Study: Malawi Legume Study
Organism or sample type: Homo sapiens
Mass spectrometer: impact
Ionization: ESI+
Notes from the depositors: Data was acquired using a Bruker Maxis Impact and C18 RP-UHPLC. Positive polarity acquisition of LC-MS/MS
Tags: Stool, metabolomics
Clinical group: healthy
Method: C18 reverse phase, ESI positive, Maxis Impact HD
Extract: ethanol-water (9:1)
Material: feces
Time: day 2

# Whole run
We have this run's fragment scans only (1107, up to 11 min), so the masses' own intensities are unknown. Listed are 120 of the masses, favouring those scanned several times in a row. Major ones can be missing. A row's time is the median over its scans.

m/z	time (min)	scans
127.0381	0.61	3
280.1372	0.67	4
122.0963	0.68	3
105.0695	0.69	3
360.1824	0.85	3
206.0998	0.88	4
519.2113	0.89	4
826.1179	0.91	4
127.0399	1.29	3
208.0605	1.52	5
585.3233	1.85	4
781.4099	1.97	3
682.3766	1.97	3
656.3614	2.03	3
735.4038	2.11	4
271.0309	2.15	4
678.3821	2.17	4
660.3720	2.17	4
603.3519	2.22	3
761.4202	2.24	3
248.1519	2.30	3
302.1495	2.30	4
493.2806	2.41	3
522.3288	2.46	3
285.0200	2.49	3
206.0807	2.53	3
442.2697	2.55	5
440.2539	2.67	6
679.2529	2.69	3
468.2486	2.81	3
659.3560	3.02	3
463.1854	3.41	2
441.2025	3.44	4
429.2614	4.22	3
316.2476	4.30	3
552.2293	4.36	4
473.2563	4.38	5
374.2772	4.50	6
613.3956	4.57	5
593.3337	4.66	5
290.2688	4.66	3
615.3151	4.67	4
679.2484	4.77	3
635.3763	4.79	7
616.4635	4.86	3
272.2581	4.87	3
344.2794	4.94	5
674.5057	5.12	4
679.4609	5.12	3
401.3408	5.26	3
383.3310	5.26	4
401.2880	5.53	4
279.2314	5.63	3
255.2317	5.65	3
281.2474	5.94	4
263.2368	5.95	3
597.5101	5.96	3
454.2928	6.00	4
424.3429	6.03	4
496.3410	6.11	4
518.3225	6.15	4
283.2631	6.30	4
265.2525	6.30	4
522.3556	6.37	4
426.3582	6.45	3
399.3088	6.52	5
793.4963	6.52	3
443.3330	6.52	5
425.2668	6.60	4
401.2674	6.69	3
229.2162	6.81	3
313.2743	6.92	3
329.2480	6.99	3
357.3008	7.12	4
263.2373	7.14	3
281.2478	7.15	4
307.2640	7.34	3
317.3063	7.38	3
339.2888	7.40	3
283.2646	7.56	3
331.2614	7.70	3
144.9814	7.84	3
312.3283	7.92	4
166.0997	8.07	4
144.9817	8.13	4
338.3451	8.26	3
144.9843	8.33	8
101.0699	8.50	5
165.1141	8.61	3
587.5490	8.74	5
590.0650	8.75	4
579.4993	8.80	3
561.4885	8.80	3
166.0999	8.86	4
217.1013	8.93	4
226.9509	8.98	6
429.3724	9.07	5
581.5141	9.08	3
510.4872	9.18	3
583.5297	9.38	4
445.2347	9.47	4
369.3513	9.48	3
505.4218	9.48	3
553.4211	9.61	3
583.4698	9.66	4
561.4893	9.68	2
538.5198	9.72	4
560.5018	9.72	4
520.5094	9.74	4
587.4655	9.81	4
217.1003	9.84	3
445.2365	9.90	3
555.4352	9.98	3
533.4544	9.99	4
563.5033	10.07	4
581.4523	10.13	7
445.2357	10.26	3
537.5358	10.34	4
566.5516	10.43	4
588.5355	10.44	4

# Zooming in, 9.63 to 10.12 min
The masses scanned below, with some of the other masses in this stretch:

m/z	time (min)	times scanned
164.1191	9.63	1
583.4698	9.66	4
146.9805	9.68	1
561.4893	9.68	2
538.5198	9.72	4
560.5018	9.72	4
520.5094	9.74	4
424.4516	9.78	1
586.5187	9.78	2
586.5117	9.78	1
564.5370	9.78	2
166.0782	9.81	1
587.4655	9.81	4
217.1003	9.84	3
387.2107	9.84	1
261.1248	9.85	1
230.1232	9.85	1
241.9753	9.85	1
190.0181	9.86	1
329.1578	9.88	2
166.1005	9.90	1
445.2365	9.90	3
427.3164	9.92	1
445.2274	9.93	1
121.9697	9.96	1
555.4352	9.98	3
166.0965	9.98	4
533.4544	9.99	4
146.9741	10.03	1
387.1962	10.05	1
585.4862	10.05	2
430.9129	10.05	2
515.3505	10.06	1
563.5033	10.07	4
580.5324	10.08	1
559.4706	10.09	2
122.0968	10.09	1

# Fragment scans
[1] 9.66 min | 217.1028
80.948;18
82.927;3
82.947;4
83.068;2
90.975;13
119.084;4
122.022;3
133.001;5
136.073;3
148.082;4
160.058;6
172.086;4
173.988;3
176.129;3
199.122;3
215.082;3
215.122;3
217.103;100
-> Reads as inorganic or metal-containing ion. A better scan would help confirm this. Confidence 0.76.

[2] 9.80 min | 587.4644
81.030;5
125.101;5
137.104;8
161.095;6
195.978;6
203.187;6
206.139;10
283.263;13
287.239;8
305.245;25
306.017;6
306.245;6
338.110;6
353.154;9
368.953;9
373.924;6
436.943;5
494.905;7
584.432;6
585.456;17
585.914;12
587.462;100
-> Tentative composition C37H63O5+. A better scan would help confirm this.

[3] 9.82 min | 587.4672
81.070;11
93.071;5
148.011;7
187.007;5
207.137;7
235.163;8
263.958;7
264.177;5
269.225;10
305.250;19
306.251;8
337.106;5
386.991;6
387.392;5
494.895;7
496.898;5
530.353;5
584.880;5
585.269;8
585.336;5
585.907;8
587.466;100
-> Tentative composition C37H63O5+. A better scan would help confirm this.

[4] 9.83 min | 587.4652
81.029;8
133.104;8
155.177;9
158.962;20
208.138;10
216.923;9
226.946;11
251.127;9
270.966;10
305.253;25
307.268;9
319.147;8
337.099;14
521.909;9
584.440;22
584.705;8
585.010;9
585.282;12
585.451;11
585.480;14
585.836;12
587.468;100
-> Tentative composition C37H63O5+. A better scan would help confirm this.

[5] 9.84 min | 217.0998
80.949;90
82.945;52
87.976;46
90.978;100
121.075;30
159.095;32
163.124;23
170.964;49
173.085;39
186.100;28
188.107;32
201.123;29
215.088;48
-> Reads as inorganic or metal-containing ion. A better scan would help confirm this. Confidence 0.78.

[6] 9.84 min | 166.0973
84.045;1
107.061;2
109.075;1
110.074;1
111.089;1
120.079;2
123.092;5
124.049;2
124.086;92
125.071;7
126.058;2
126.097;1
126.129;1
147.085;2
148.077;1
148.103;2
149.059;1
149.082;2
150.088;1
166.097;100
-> Ion C8H12N3O+, likely [M+H]+ of C8H11N3O; structure open. Confidence 0.83.
Fragment ions:
166.097 = precursor
125.071 = C6H9N2O+ loss of C2H3N
124.086 = C6H10N3+ loss of C2H2O
123.092 = C7H11N2+ loss of HNCO

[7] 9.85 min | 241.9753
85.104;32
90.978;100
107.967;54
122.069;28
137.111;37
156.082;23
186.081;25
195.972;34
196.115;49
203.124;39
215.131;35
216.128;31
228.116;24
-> Tentative composition C10H6Cl2NO2+. A better scan would help confirm this.

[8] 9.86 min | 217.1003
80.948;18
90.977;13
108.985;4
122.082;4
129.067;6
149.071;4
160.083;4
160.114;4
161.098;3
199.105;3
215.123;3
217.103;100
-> Reads as inorganic or metal-containing ion. A better scan would help confirm this. Confidence 0.78.

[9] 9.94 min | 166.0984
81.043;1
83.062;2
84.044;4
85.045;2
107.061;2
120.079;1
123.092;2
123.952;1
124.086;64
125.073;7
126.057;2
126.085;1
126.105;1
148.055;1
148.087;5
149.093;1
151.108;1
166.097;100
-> Ion C8H12N3O+, likely [M+H]+ of C8H11N3O; structure open. Confidence 0.82.
Fragment ions:
166.097 = precursor
148.087 = C8H10N3+ loss of H2O
124.086 = C6H10N3+ loss of C2H2O
84.044 = C4H6NO+ loss of C4H6N2
Ranked candidates for C8H11N3O [M+H]+:
N-(2,4-diaminophenyl)acetamide, CC(=O)Nc1ccc(N)cc1N 6%
CC(=O)Nc1ccc(C)c(N)n1 (in silico) 5%
CC(=O)Nc1nc(N)ccc1C (in silico) 4%
CC(=O)Nc1cc(C)cc(N)n1 (in silico) 4%
something else 81%

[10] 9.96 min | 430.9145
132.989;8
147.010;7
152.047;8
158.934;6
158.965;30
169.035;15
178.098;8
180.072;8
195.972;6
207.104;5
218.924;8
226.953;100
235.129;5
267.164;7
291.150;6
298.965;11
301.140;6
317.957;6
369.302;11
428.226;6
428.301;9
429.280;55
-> Reads as salt cluster ion. A better scan would help confirm this. Confidence 0.76.

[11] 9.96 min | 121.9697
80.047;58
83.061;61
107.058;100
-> Reads as inorganic or metal-containing ion. A better scan would help confirm this. Confidence 0.72.

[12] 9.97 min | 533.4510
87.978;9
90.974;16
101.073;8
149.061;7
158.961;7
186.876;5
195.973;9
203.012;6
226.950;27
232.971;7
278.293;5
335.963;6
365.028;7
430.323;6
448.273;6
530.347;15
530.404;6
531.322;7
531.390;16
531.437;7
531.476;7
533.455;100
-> Ion formula C32H62NaO4+; adduct and structure open. This ion alone may not settle the call.

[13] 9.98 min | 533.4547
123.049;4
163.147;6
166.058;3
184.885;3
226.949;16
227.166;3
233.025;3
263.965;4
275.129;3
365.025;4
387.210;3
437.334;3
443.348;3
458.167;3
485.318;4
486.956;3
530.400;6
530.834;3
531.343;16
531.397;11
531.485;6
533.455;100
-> Ion formula C32H62NaO4+; adduct and structure open. This ion alone may not settle the call.

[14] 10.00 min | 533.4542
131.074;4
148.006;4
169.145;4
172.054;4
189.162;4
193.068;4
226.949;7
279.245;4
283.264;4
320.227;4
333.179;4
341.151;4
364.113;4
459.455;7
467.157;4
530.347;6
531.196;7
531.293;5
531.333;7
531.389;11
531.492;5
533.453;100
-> Tentative composition C32H62NaO4+. This ion alone may not settle the call.

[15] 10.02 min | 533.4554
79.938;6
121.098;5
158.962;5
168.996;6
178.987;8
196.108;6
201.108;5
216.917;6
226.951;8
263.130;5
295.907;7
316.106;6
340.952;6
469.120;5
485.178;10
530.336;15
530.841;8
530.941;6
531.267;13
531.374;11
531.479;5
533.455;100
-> Tentative composition C32H62NaO4+. This ion alone may not settle the call.

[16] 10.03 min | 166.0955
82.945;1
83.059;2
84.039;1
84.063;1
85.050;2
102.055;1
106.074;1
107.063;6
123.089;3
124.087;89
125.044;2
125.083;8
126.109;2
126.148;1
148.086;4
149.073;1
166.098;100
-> Ion C8H12N3O+, likely [M+H]+ of C8H11N3O; structure open. A better scan would help confirm this. Confidence 0.81.
Fragment ions:
166.098 = precursor
148.086 = C8H10N3+ loss of H2O
124.087 = C6H10N3+ loss of C2H2O

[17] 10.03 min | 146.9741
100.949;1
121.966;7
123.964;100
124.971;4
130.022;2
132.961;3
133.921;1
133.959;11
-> Reads as inorganic or metal-containing ion. Confidence 0.80.

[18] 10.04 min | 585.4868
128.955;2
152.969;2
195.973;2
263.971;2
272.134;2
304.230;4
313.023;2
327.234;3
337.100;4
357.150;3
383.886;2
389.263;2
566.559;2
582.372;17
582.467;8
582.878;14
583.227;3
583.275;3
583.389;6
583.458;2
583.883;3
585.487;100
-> Tentative composition C36H66NaO4+. A better scan would help confirm this.

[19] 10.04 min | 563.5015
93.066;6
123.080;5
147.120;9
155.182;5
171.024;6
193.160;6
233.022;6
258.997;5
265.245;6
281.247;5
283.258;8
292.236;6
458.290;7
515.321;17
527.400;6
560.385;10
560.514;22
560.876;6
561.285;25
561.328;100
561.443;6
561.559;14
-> Tentative composition C36H67O4+. A better scan would help confirm this. Much of the strong signal is not assigned to this ion.

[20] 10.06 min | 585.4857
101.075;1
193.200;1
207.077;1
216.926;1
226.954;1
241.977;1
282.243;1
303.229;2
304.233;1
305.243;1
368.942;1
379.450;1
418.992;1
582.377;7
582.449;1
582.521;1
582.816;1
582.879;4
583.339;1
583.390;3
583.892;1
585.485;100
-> Tentative composition C36H66NaO4+. A better scan would help confirm this.

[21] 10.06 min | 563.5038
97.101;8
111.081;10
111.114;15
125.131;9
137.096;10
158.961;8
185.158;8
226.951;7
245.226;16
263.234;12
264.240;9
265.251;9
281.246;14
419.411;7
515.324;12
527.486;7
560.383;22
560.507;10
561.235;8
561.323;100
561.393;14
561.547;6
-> Tentative composition C36H67O4+. Much of the strong signal is not assigned to this ion.

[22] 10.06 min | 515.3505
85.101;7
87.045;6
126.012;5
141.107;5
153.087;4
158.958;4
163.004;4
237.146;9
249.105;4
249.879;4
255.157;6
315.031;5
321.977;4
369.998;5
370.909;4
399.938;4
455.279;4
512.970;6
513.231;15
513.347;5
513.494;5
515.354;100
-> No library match. No formula scored well. Small ions: 87.045 C4H7O2+, 85.101 C6H13+.

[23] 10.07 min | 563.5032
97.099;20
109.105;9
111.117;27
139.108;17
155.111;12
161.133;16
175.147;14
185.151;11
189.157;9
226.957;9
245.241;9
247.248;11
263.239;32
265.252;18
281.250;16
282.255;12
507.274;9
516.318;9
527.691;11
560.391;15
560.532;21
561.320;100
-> Tentative composition C36H67O4+.

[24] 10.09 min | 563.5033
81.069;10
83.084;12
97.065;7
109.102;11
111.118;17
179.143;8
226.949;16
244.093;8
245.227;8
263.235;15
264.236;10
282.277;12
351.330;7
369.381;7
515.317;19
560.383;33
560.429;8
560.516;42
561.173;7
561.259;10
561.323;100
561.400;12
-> Tentative composition C36H67O4+. A better scan would help confirm this. Much of the strong signal is not assigned to this ion.

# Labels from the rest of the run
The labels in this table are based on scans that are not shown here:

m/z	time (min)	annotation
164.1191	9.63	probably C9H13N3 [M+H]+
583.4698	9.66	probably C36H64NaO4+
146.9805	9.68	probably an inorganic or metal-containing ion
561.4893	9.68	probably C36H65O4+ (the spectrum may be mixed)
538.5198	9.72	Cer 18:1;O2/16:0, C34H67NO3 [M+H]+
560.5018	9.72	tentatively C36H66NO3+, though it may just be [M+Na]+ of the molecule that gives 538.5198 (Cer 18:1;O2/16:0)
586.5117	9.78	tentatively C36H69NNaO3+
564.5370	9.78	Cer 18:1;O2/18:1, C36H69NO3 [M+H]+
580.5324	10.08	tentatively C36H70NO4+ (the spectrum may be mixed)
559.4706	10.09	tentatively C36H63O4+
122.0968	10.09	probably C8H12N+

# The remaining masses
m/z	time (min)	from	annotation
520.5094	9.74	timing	probably [M+H-H2O]+ of the molecule that gives 538.5198 (Cer 18:1;O2/16:0)
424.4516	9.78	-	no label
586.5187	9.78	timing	probably [M+Na]+ of the molecule that gives 564.5370 (Cer 18:1;O2/18:1)
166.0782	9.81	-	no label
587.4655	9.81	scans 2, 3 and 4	tentatively C37H63O5+
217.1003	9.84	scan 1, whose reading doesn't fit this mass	no label
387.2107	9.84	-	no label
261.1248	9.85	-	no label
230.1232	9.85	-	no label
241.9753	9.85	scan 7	tentatively C10H6Cl2NO2+
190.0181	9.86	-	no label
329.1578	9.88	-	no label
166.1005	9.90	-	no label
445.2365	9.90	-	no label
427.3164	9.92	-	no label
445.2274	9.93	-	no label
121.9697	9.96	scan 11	probably an inorganic or metal-containing ion
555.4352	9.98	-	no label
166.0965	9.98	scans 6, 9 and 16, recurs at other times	probably C8H11N3O [M+H]+ (perhaps background, or a peak's tail)
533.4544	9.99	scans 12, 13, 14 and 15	probably C32H62NaO4+
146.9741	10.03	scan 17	probably an inorganic or metal-containing ion
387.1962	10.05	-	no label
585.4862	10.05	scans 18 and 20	tentatively C36H66NaO4+
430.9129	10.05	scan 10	probably a salt cluster ion
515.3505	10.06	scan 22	no label
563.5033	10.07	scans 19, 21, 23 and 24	tentatively C36H67O4+ (the spectrum may be mixed)

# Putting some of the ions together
- At 9.72 min, 2 masses probably come from one molecule, Cer 18:1;O2/16:0 (C34H67NO3): 538.5198 [M+H]+ and 520.5094 [M+H-H2O]+.
- At 9.78 min, 2 masses probably come from one molecule, Cer 18:1;O2/18:1 (C36H69NO3): 564.5370 [M+H]+ and 586.5187 [M+Na]+.